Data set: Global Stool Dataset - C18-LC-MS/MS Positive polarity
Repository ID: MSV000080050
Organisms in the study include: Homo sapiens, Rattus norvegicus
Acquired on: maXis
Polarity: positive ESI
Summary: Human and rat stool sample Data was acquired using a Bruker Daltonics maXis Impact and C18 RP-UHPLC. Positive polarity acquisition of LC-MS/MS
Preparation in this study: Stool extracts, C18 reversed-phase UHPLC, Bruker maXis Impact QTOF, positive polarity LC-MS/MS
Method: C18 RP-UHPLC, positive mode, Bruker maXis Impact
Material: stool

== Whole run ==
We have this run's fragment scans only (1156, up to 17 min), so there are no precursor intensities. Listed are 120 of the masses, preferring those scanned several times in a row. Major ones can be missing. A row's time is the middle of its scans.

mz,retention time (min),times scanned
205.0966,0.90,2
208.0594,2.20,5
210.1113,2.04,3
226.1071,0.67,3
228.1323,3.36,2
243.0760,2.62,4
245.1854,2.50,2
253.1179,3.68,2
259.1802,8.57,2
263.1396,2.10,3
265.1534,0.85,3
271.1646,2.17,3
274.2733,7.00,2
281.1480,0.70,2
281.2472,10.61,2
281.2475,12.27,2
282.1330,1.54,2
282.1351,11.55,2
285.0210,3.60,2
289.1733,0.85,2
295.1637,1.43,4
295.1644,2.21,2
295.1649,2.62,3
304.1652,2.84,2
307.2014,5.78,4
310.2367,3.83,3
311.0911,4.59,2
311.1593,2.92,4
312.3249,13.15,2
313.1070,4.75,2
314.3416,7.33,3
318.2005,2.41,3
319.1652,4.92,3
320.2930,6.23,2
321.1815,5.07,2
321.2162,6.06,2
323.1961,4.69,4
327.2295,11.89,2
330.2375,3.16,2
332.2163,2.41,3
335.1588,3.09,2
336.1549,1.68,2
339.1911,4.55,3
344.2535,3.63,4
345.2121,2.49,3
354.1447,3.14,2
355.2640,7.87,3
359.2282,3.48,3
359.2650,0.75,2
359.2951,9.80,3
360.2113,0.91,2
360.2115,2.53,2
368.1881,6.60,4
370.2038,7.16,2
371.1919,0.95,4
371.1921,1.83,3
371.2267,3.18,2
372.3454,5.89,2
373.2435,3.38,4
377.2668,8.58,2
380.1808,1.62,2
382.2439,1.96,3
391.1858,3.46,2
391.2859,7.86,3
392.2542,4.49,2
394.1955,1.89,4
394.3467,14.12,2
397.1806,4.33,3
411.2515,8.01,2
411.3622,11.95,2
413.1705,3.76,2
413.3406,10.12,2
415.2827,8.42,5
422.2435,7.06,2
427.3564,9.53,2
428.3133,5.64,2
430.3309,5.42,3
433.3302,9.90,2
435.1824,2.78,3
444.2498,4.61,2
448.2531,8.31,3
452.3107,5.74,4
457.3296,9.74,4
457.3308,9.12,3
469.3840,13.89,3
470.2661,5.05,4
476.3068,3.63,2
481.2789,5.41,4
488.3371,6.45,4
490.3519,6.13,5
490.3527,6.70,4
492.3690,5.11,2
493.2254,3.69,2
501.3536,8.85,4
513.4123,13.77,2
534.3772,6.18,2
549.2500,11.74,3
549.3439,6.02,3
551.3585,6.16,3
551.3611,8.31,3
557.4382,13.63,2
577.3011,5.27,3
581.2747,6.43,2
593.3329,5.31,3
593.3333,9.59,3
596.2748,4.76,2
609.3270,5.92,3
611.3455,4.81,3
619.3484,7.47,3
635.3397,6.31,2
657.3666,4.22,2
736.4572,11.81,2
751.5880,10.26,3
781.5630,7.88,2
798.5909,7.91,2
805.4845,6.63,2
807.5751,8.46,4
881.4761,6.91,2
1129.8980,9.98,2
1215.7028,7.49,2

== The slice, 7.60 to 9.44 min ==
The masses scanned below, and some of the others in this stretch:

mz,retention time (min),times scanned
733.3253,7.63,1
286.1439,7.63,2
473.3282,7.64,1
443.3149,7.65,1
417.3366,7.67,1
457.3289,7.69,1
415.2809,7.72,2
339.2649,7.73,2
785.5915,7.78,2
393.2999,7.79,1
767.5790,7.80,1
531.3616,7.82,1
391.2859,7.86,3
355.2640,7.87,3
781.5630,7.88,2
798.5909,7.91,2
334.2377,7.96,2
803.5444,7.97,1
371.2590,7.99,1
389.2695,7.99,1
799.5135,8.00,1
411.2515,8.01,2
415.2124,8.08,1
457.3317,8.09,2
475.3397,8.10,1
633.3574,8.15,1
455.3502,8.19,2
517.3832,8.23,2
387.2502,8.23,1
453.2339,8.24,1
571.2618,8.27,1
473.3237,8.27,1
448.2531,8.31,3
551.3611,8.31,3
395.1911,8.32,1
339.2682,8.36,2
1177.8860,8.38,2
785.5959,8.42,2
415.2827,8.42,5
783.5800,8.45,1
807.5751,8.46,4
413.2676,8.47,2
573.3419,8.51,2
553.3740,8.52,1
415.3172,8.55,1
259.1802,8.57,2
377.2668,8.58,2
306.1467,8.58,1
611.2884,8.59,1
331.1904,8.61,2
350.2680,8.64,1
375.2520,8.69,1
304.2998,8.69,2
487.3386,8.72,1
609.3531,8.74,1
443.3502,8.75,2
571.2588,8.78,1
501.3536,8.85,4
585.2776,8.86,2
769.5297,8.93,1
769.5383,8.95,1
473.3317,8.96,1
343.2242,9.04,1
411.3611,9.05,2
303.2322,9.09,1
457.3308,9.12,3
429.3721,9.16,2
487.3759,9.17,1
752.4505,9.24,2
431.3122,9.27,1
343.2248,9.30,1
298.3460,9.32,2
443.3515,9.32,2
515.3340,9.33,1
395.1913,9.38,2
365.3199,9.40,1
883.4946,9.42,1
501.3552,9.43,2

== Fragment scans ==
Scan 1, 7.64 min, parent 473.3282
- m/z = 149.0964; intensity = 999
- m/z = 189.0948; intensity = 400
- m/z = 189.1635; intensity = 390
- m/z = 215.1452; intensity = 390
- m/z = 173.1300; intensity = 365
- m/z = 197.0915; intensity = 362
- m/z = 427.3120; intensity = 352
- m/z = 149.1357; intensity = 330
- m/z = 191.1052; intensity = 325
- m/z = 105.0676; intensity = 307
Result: By mass alone: 149.0964 C10H13O+. No confident formula. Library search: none.

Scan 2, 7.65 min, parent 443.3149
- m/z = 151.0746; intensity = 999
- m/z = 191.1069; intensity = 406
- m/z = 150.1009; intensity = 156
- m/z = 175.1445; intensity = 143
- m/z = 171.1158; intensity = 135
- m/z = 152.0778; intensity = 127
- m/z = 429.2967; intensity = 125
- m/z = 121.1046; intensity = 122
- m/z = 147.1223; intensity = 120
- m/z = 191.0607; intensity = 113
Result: Tentative composition C28H43O4+. Estimated probability 0.62.
Assigned peaks: m/z 151.0746 C9H11O2+; m/z 171.1158 C13H15+; m/z 191.1069 C12H15O2+; m/z 429.2967 C27H41O4+ loss of CH2

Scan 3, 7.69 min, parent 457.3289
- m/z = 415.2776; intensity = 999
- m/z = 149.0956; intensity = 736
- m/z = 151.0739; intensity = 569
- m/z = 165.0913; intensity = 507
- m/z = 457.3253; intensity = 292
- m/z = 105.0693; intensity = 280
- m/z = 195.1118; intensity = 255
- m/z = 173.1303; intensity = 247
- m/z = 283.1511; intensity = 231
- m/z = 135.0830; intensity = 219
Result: By mass alone: 105.0693 C8H9+. No confident formula. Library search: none.

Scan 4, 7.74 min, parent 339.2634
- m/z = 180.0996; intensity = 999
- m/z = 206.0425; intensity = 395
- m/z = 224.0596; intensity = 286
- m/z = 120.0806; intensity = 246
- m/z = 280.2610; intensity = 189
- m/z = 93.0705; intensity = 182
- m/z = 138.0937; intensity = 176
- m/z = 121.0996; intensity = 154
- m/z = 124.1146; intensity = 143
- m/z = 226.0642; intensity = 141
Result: By mass alone: 120.0806 C8H10N+, 93.0705 C7H9+. Commonly read as 120.0806 (phenylalanine immonium), though other structures fit. No confident formula. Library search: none.

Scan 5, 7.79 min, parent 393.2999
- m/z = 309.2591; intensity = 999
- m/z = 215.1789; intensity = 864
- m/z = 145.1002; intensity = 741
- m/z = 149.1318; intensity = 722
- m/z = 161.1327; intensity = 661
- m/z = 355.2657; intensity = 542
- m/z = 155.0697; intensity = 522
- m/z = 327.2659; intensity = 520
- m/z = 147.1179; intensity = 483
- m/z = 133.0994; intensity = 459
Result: Likely Deoxycholic acid, CC(CCC(=O)O)C1CCC2C3CCC4CC(O)CCC4(C)C3CC(O)C12C or a close isomer (C24H40O4, [M+H]+).

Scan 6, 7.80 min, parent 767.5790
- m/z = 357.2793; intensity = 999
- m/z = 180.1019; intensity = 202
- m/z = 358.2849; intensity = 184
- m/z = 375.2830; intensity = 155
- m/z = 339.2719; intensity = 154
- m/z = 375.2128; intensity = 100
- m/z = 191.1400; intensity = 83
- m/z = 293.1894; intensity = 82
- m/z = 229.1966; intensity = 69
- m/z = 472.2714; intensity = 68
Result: C48H79O7+; most likely C48H78O7 as [M+H]+. No structure assigned. Estimated probability 0.82. Class: Steroids and steroid derivatives.
Assigned peaks: m/z 293.1894 C21H25O+; m/z 357.2793 C24H37O2+; m/z 375.2128 C22H31O5+
Ranked candidates for C48H78O7 [M+H]+: CC(CCC(=O)OC1CCC2(C)C(C1)CC(O)C1C2CCC2(C)C(C(C)CCC(=O)O)CCC12)C1CCC2C3C(O)CC4CC(O)CCC4(C)C3CCC12C (14%); CC(CCC(=O)OC1CCC2(C)C(CCC3C2CC(O)C2(C)C(C(C)CCC(=O)O)CCC32)C1)C1CCC2C3CCC4CC(O)CCC4(C)C3CC(O)C12C (9%); CC(CCC(=O)OC1CCC2(C)C(CCC3C2CC(O)C2(C)C(C(C)CCC(=O)O)CCC32)C1)C1CCC2C3C(O)CC4CC(O)CCC4(C)C3CCC12C (4%); none of these (73%)

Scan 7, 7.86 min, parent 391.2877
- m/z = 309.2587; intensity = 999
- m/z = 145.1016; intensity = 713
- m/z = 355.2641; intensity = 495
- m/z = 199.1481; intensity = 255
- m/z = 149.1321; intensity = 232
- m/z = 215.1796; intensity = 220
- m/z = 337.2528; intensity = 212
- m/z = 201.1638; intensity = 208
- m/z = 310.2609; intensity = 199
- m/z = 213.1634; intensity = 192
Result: Level 2: 12-Ketolithocholic acid | C24H38O4 | [M+H]+ | CC(CCC(=O)O)C1CCC2C3CCC4CC(O)CCC4(C)C3CC(=O)C12C.
Assigned peaks: m/z 145.1016 C11H13+; m/z 149.1321 C11H17+; m/z 199.1481 C15H19+; m/z 201.1638 C15H21+; m/z 213.1634 C16H21+; m/z 215.1796 C16H23+; m/z 309.2587 C23H33+; m/z 337.2528 C24H33O+ loss of 3 H2O; m/z 355.2641 C24H35O2+ loss of 2 H2O

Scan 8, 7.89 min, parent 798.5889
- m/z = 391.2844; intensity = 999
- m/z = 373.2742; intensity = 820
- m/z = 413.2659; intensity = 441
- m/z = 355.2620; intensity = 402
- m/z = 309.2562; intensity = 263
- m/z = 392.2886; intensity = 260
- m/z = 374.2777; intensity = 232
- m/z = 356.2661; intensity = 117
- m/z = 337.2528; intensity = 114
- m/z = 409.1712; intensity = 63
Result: Appears at about the same time as scan 7, and the two masses fit one molecule, C24H38O4, as [M+H]+ there and [2M+NH4]+ here. That would make the ion C48H80NO8+.
Assigned peaks: m/z 309.2562 C23H33+; m/z 337.2528 C24H33O+; m/z 355.2620 C24H35O2+; m/z 373.2742 C24H37O3+; m/z 391.2844 C24H39O4+; m/z 413.2659 C26H37O4+

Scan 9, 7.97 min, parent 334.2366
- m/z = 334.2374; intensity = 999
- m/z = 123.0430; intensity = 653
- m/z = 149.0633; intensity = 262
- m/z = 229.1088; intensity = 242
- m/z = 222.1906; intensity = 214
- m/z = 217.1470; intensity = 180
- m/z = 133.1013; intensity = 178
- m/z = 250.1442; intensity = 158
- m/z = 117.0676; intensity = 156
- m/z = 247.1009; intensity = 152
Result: Tentative composition C20H32NO3+. Some main peaks are unassigned, so the spectrum may be mixed.

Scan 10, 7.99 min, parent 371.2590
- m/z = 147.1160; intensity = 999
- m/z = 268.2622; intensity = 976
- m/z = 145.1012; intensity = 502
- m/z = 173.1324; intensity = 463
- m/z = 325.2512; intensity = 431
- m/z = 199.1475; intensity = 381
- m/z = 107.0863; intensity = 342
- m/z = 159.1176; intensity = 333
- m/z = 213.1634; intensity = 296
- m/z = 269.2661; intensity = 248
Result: Tentatively 3,12-Diketocholanic acid, CC(CCC(=O)O)C1CCC2C3CCC4CC(=O)CCC4(C)C3CC(=O)C12C or a related isomer (C24H36O4, [M+H-H2O]+). Estimated probability 0.51. Class: Steroids and steroid derivatives.
Assigned peaks: m/z 107.0863 C8H11+; m/z 145.1012 C11H13+; m/z 147.1160 C11H15+; m/z 159.1176 C12H15+; m/z 173.1324 C13H17+; m/z 199.1475 C15H19+; m/z 213.1634 C16H21+; m/z 325.2512 C23H33O+ loss of CH2O2
Ranked candidates: 3,12-Diketocholanic acid, CC(CCC(=O)O)C1CCC2C3CCC4CC(=O)CCC4(C)C3CC(=O)C12C as [M+H-H2O]+ (40%); 3,6-Diketocholanic acid, CC(CCC(=O)O)C1CCC2C3CC(=O)C4CC(=O)CCC4(C)C3CCC12C as [M+H-H2O]+ (5%); 3,7-Diketocholanic acid, CC(CCC(=O)O)C1CCC2C3C(=O)CC4CC(=O)CCC4(C)C3CCC12C as [M+H-H2O]+ (5%); 3beta-Hydroxychola-5,16,22-trien-24-oic Acid, CC(C=CC(=O)O)C1=CCC2C3CC=C4CC(O)CCC4(C)C3CCC12C as [M+H]+ (4%); none of these (46%)

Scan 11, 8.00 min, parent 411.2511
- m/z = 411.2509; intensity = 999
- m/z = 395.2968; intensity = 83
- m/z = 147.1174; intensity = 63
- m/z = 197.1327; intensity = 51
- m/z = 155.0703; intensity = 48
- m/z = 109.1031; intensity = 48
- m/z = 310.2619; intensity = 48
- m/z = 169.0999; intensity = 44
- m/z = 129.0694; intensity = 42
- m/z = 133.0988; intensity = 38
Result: Composition C24H36NaO4+; not identified further. Estimated probability 0.98. Class: Steroids and steroid derivatives. This ion alone may not settle the call.
Assigned peaks: m/z 129.0694 C10H9+; m/z 147.1174 C11H15+; m/z 155.0703 C8H11O3+; m/z 169.0999 C13H13+; m/z 197.1327 C15H17+; m/z 411.2509 C24H36NaO4+ precursor

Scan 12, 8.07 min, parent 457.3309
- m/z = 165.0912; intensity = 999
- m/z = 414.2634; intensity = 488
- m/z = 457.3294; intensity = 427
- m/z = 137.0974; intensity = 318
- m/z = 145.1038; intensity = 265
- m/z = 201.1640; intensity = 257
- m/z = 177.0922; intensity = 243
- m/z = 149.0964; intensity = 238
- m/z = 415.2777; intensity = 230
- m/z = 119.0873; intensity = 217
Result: Composition C29H45O4+; not identified further. Some main peaks are unassigned, so the spectrum may be mixed.

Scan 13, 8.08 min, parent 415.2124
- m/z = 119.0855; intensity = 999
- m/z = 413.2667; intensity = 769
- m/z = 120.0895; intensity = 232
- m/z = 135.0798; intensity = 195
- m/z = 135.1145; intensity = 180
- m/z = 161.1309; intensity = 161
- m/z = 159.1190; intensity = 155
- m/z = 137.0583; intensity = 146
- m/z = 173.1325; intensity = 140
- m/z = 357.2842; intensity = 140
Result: Tentative composition C24H31O6+.

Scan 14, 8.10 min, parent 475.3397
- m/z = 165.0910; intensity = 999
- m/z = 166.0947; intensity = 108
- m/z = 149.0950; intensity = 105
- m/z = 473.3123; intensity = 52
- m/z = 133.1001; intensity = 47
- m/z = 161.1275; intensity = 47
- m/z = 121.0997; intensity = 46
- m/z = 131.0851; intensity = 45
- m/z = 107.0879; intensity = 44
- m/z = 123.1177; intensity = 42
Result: Tentative composition C29H47O5+. Estimated probability 0.61.
Assigned peaks: m/z 121.0997 C9H13+; m/z 123.1177 C9H15+; m/z 131.0851 C10H11+; m/z 133.1001 C10H13+; m/z 149.0950 C10H13O+; m/z 165.0910 C10H13O2+

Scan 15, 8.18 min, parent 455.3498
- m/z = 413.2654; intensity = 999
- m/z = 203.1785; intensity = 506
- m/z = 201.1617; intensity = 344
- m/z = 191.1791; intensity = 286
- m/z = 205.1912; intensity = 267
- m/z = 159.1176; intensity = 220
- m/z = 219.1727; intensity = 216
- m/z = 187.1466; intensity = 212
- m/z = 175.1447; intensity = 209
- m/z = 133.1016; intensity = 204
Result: Composition C30H47O3+; not identified further.

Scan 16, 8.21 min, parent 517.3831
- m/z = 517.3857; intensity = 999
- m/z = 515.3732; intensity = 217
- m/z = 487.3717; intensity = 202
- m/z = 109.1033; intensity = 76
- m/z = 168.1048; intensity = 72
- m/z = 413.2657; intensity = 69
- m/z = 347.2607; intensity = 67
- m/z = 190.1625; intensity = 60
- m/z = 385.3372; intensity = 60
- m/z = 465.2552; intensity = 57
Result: Precursor loses CH2O to 487.3717, C5H8O4 to 385.3372. No confident formula. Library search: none.

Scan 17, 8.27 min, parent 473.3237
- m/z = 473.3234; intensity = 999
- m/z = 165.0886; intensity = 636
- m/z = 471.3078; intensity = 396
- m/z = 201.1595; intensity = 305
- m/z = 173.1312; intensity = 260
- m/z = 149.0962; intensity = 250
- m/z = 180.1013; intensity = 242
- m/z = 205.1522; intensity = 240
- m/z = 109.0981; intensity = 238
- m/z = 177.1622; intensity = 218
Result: No confident formula. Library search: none.

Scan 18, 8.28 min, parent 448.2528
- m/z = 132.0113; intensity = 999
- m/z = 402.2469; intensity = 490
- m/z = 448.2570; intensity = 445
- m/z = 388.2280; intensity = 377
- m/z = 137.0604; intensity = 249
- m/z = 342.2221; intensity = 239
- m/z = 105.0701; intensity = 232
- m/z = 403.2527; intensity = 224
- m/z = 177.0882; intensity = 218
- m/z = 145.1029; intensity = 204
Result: Precursor loses CH2O2 to 402.2469. By mass alone: 105.0701 C8H9+. No confident formula. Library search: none.

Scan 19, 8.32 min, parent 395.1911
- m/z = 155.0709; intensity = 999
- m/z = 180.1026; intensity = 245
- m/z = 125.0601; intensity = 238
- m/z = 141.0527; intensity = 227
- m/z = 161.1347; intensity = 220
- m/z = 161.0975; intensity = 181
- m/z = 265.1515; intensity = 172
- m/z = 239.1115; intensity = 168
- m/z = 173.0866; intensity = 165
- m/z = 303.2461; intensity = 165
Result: By mass alone: 125.0601 C7H9O2+. No confident formula. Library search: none.

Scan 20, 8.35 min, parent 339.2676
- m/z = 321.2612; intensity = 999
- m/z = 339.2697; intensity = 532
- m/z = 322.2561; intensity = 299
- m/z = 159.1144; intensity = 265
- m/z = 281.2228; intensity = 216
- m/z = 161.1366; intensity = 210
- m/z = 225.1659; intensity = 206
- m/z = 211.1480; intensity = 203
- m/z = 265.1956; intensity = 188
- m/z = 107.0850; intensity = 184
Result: Tentative composition C24H35O+. A better scan would help confirm this.

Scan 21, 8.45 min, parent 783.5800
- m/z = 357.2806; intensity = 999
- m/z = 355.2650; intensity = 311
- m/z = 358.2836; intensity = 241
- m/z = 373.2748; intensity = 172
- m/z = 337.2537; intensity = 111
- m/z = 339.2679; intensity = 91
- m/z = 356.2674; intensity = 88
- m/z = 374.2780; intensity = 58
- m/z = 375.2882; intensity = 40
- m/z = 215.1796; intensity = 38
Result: Tentatively CC(CCC(=O)O)C1CCC2C3C(O)CC4CC(OC(=O)CCC(C)C5CCC6C7C(O)CC8CC(O)CCC8(C)C7CC(O)C56C)CCC4(C)C3CCC12C or a related isomer (C48H78O8, [M+H]+). Estimated probability 0.52.
Assigned peaks: m/z 337.2537 C24H33O+; m/z 339.2679 C24H35O+; m/z 355.2650 C24H35O2+; m/z 357.2806 C24H37O2+; m/z 373.2748 C24H37O3+; m/z 375.2882 C24H39O3+
Ranked candidates for C48H78O8 [M+H]+: CC(CCC(=O)O)C1CCC2C3C(O)CC4CC(OC(=O)CCC(C)C5CCC6C7C(O)CC8CC(O)CCC8(C)C7CC(O)C56C)CCC4(C)C3CCC12C (38%); CC(CCC(=O)OC1CCC2(C)C(C1)CC(O)C1C2CC(O)C2(C)C(C(C)CCC(=O)O)CCC12)C1CCC2C3CCC4CC(O)CCC4(C)C3CC(O)C12C (10%); CC(CCC(=O)OC1CCC2(C)C(C1)CC(O)C1C2CC(O)C2(C)C(C(C)CCC(=O)O)CCC12)C1CCC2C3C(O)CC4CC(O)CCC4(C)C3CCC12C (7%); none of these (45%)

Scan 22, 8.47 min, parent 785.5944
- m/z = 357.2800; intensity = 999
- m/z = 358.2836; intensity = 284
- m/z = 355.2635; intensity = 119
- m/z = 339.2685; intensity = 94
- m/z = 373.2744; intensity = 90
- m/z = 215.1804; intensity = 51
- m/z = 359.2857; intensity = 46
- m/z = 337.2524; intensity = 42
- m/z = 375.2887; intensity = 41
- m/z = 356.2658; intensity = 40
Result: Composition C48H81O8+; not identified further. Estimated probability 1.00. Class: Steroids and steroid derivatives.
Assigned peaks: m/z 215.1804 C16H23+; m/z 337.2524 C24H33O+; m/z 339.2685 C24H35O+; m/z 355.2635 C24H35O2+; m/z 357.2800 C24H37O2+; m/z 373.2744 C24H37O3+; m/z 375.2887 C24H39O3+

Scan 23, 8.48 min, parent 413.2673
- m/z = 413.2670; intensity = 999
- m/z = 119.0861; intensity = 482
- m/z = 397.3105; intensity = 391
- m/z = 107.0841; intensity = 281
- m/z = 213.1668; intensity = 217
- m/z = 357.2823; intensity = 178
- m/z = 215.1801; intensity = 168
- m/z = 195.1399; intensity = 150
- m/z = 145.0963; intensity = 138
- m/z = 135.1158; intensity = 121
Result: Tentative composition C24H38NaO4+. Estimated probability 0.68. Class: Steroids and steroid derivatives.
Assigned peaks: m/z 107.0841 C8H11+; m/z 119.0861 C9H11+; m/z 135.1158 C10H15+; m/z 215.1801 C16H23+; m/z 413.2670 C24H38NaO4+ precursor
Ranked candidates for C24H38O4 [M+Na]+: Apocholic acid, CC(CCC(=O)O)C1CCC2=C3CCC4CC(O)CCC4(C)C3CC(O)C21C (33%); none of these (67%)

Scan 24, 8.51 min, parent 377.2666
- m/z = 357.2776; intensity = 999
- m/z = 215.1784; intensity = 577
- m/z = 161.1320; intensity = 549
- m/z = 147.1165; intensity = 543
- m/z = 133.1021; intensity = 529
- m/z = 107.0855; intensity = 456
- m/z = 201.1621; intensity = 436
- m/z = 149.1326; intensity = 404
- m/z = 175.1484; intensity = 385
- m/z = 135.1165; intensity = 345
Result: Tentative composition C23H37O4+. Estimated probability 0.79.
Assigned peaks: m/z 107.0855 C8H11+; m/z 133.1021 C10H13+; m/z 135.1165 C10H15+; m/z 147.1165 C11H15+; m/z 149.1326 C11H17+; m/z 161.1320 C12H17+; m/z 175.1484 C13H19+; m/z 201.1621 C15H21+; m/z 215.1784 C16H23+

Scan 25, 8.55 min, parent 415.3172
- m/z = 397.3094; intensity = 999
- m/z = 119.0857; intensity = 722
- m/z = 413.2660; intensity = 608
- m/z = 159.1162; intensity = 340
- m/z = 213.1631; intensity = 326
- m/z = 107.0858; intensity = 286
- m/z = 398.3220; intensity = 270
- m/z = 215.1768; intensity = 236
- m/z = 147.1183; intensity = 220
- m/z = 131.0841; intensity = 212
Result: Tentative composition C27H43O3+. A better scan would help confirm this. Estimated probability 0.61.
Assigned peaks: m/z 107.0858 C8H11+; m/z 119.0857 C9H11+; m/z 131.0841 C10H11+; m/z 159.1162 C12H15+; m/z 213.1631 C16H21+; m/z 397.3094 C27H41O2+ loss of H2O
Ranked candidates for C27H46O5 [M+H-2H2O]+: trihydroxycholestanoic acid, CC(CCCC(C)C1CCC2C3C(O)CC4CC(O)CCC4(C)C3CC(O)C12C)C(=O)O (12%); none of these (88%)

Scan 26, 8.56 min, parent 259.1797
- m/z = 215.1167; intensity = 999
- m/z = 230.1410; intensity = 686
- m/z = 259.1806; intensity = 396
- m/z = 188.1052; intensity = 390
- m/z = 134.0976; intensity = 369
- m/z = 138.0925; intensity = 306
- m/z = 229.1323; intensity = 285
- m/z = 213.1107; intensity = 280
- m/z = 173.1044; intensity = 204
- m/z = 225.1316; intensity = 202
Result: Tentative formulas, best first: C16H23N2O+, score 0.67. The first would be C16H22N2O as [M+H]+. Assuming C16H23N2O+: fragment formulas: 229.1323 C14H17N2O+, 215.1167 C13H15N2O+, 188.1052 C12H14NO+. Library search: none.

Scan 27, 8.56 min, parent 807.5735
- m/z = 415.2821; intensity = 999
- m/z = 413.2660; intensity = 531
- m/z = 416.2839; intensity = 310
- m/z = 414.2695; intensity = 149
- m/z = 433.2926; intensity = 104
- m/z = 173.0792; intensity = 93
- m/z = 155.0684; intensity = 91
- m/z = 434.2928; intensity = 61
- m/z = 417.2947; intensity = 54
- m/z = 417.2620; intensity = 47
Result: Composition C48H80NaO8+; not identified further. Estimated probability 1.00. Class: Steroids and steroid derivatives.
Assigned peaks: m/z 155.0684 C6H12NaO3+; m/z 417.2947 C24H42NaO4+

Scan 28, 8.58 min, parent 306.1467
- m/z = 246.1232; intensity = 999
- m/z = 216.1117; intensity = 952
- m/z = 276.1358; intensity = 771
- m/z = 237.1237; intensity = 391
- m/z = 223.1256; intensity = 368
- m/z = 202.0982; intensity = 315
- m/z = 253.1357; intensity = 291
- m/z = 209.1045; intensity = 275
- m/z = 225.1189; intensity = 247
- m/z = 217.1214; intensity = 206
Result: Precursor loses CH2O to 276.1358. No confident formula. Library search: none.

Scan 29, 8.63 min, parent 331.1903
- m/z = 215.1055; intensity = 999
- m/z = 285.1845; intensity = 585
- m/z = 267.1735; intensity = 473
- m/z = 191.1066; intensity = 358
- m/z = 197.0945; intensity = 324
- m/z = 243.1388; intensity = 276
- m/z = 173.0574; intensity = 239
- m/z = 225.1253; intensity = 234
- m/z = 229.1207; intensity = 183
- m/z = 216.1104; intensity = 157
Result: C20H26O4, [M+H]+: carnosol or an isomer (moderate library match). c1(O)c(O)c(C(C)C)cc2c1C13CCCC(C)(C)C1CC2OC3=O. Compound class: Prenol lipids.
Assigned peaks: m/z 191.1066 C12H15O2+; m/z 197.0945 C14H13O+; m/z 215.1055 C14H15O2+; m/z 225.1253 C16H17O+; m/z 229.1207 C15H17O2+; m/z 243.1388 C16H19O2+ loss of C4H8O2; m/z 267.1735 C19H23O+ loss of CH2O2 + H2O; m/z 285.1845 C19H25O2+ loss of CH2O2

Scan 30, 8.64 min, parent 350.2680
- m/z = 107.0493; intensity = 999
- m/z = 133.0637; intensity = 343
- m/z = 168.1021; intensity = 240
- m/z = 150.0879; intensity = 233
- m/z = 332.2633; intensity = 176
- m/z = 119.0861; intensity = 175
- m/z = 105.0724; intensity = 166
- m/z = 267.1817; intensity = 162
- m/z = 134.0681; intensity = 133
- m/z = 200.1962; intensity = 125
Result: Composition C21H36NO3+; not identified further. Estimated probability 0.97.
Assigned peaks: m/z 107.0493 C7H7O+; m/z 119.0861 C9H11+; m/z 133.0637 C9H9O+; m/z 168.1021 C9H14NO2+

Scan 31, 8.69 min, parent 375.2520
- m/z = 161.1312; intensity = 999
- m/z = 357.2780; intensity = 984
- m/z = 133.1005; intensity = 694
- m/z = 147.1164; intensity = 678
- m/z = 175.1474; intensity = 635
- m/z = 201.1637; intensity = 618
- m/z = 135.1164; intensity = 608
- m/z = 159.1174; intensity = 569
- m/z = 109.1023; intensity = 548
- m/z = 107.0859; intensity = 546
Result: Tentative composition C23H35O4+. Estimated probability 0.78.
Assigned peaks: m/z 107.0859 C8H11+; m/z 133.1005 C10H13+; m/z 135.1164 C10H15+; m/z 147.1164 C11H15+; m/z 159.1174 C12H15+; m/z 161.1312 C12H17+; m/z 175.1474 C13H19+; m/z 201.1637 C15H21+

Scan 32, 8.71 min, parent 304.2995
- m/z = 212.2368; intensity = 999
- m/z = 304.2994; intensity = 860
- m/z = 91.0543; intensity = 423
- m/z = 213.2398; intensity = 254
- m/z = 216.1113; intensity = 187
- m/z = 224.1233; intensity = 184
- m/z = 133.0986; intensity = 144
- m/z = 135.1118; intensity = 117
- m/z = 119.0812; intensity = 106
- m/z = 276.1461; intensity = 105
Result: Composition C21H38N+; not identified further. Estimated probability 0.99. Class: Benzene and substituted derivatives.
Assigned peaks: m/z 91.0543 C7H7+; m/z 212.2368 C14H30N+ loss of C7H8; m/z 304.2994 C21H38N+ precursor

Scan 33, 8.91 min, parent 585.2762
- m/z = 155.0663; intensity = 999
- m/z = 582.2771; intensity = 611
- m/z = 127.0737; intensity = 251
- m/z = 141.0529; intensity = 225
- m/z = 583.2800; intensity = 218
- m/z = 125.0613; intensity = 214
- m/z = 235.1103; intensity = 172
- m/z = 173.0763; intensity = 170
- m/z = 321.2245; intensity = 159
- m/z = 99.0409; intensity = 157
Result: No confident formula. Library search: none.

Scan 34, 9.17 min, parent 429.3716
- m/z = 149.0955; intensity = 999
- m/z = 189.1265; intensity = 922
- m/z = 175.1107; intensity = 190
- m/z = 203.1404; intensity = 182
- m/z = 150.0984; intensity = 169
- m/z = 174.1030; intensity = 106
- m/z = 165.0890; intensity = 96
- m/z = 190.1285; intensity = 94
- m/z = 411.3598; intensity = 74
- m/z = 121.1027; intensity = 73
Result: Composition C29H49O2+; not identified further. Estimated probability 1.00.
Assigned peaks: m/z 149.0955 C10H13O+; m/z 175.1107 C12H15O+; m/z 189.1265 C13H17O+; m/z 411.3598 C29H47O+ loss of H2O
Ranked candidates for C29H48O2 [M+H]+: CC(C)=CCCC(C)CCCC(C)CCCC1(C)CCc2c(C)c(O)c(C)c(C)c2O1 (9%); Cc1cc(C)c2c(c1C)OC(C)(CCCC(C)CCCC(C)CCCC1(C)CO1)CC2 (in silico) (6%); Cc1cc(C)c2c(c1C)OC(C)(CCCC(C)CCCC(C)CCCC(C)C=O)CC2 (in silico) (4%); none of these (81%)

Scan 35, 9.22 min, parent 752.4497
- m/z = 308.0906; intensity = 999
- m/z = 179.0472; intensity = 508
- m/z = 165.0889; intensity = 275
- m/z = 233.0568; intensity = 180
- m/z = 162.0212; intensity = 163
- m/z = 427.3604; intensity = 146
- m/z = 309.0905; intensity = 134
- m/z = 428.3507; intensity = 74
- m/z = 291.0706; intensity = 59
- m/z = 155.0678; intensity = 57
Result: C39H66N3O9S+; most likely C39H65N3O9S as [M+H]+. No structure assigned. Estimated probability 0.91.
Assigned peaks: m/z 162.0212 C5H8NO3S+; m/z 291.0706 C11H15O9+; m/z 427.3604 C26H51O2S+; m/z 428.3507 C28H46NO2+

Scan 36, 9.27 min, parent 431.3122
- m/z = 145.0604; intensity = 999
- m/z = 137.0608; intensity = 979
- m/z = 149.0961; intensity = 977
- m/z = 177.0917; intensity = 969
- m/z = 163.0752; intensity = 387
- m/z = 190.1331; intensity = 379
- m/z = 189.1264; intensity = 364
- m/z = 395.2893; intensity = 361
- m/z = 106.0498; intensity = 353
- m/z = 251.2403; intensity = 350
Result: Tentatively N-3-hydroxy-13-methyl-hexadecanoyl glycyl-serine, CC(C)CCCCCCCCCCCC(O)CC(=O)NCC(=O)NC(CO)C(=O)O or a related isomer (C22H42N2O6, [M+H]+). A better scan would help confirm this. Estimated probability 0.50.
Assigned peaks: m/z 106.0498 C3H8NO3+; m/z 145.0604 C5H9N2O3+; m/z 149.0961 C10H13O+; m/z 163.0752 C10H11O2+; m/z 177.0917 C11H13O2+; m/z 189.1264 C13H17O+; m/z 395.2893 C22H39N2O4+ loss of 2 H2O

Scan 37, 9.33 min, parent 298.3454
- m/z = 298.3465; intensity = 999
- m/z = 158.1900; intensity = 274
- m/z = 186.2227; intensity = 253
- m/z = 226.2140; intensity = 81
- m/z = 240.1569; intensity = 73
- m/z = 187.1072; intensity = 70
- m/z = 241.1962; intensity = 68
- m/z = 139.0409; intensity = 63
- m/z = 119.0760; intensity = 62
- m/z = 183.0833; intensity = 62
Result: Tentative composition C20H44N+.

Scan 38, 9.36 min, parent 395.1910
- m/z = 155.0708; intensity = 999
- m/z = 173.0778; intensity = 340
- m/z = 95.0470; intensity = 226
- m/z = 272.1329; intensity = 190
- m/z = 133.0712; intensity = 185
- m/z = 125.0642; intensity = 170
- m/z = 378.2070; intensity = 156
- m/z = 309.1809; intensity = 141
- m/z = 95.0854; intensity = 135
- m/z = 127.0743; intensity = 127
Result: By mass alone: 95.0854 C7H11+. No confident formula. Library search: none.

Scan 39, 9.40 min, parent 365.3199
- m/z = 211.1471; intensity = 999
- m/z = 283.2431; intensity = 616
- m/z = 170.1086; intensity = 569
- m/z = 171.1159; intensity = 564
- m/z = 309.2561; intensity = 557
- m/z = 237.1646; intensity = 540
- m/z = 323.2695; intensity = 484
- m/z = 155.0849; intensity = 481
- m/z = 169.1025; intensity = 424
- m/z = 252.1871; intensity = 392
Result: Tentative composition C27H41+. Estimated probability 0.75.
Assigned peaks: m/z 155.0849 C12H11+; m/z 171.1159 C13H15+; m/z 211.1471 C16H19+; m/z 237.1646 C18H21+; m/z 283.2431 C21H31+ loss of C6H10; m/z 309.2561 C23H33+ loss of C4H8
Ranked candidates: Cc1cc2c(c3c1C(C(C)CCCC(C)C)CC3)CCC1CC(O)CCC21C as [M+H-H2O]+ (9%); Cc1c2c(cc3c1CCC1(C)C3CCC1C(C)CCCC(C)C)C=CCC2 as [M+H]+ (5%); none of these (86%)

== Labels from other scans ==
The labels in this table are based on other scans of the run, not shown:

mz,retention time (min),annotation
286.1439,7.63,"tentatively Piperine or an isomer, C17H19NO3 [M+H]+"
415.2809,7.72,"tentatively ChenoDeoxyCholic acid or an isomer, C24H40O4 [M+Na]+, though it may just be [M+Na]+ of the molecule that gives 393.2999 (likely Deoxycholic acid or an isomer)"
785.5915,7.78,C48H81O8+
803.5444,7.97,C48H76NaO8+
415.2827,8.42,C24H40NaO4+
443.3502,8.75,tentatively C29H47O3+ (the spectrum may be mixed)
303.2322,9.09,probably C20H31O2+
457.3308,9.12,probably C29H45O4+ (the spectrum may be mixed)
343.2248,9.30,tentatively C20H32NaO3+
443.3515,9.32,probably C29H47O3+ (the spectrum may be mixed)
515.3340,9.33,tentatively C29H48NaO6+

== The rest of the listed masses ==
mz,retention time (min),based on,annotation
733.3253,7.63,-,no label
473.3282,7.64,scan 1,no label
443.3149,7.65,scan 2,tentatively C28H43O4+
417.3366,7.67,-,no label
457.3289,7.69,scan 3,no label
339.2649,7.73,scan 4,no label
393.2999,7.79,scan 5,"likely Deoxycholic acid or an isomer, C24H40O4 [M+H]+"
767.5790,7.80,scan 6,probably C48H78O7 [M+H]+
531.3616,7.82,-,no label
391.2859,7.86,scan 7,"putatively 12-Ketolithocholic acid, C24H38O4 [M+H]+"
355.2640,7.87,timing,probably [M+H-2H2O]+ of the molecule that gives 391.2859 (putatively 12-Ketolithocholic acid)
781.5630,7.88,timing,probably [2M+H]+ of the molecule that gives 391.2859 (putatively 12-Ketolithocholic acid)
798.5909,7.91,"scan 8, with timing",probably [2M+NH4]+ of the molecule that gives 391.2859 (putatively 12-Ketolithocholic acid)
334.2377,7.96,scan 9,tentatively C20H32NO3+ (the spectrum may be mixed)
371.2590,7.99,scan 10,"tentatively 3,12-Diketocholanic acid or an isomer, C24H36O4 [M+H-H2O]+"
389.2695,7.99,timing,"probably [M+H]+ of the molecule that gives 371.2590 (tentatively 3,12-Diketocholanic acid or an isomer)"
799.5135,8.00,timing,"probably [2M+Na]+ of the molecule that gives 371.2590 (tentatively 3,12-Diketocholanic acid or an isomer)"
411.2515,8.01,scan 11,probably C24H36NaO4+
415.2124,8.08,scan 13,tentatively C24H31O6+
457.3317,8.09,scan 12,probably C29H45O4+ (the spectrum may be mixed)
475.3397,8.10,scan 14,tentatively C29H47O5+
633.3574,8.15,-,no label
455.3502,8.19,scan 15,probably C30H47O3+
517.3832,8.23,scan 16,no label
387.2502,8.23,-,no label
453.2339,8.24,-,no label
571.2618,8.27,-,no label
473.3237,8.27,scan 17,no label
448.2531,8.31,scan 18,no label
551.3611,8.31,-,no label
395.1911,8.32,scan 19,no label
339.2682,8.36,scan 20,tentatively C24H35O+
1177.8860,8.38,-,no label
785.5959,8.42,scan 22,C48H81O8+
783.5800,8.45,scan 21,"tentatively CC(CCC(=O)O)C1CCC2C3C(O)CC4CC(OC(=O)CCC(C)C5CCC6C7C(O)CC8CC(O)CCC8(C)C7CC(O)C56C)CCC4(C)C3CCC12C or an isomer, C48H78O8 [M+H]+"
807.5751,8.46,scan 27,C48H80NaO8+
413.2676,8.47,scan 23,tentatively C24H38NaO4+
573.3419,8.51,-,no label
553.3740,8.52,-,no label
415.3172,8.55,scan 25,tentatively C27H43O3+
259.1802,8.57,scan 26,no label
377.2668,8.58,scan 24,tentatively C23H37O4+
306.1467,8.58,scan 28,no label
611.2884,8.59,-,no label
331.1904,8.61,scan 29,"tentatively carnosol or an isomer, C20H26O4 [M+H]+"
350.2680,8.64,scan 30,C21H36NO3+
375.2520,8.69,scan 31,tentatively C23H35O4+
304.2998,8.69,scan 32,C21H38N+
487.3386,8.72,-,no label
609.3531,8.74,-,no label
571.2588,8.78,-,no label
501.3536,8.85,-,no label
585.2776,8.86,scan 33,no label
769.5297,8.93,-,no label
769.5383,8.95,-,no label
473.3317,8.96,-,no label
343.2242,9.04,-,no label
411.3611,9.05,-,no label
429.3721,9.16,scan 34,C29H49O2+
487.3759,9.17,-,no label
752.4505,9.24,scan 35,probably C39H65N3O9S [M+H]+
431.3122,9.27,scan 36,"tentatively N-3-hydroxy-13-methyl-hexadecanoyl glycyl-serine or an isomer, C22H42N2O6 [M+H]+"
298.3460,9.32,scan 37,tentatively C20H44N+
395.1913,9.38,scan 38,no label
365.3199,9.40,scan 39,tentatively C27H41+
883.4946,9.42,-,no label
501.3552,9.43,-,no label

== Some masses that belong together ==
- At 7.86 min, 4 masses probably come from one molecule, putatively 12-Ketolithocholic acid (C24H38O4): 391.2859 [M+H]+, 355.2640 [M+H-2H2O]+, 781.5630 [2M+H]+ and 798.5909 [2M+NH4]+.
- At 7.99 min, 3 masses probably come from one molecule, tentatively 3,12-Diketocholanic acid or an isomer (C24H36O4): 371.2590 [M+H-H2O]+, 389.2695 [M+H]+ and 799.5135 [2M+Na]+.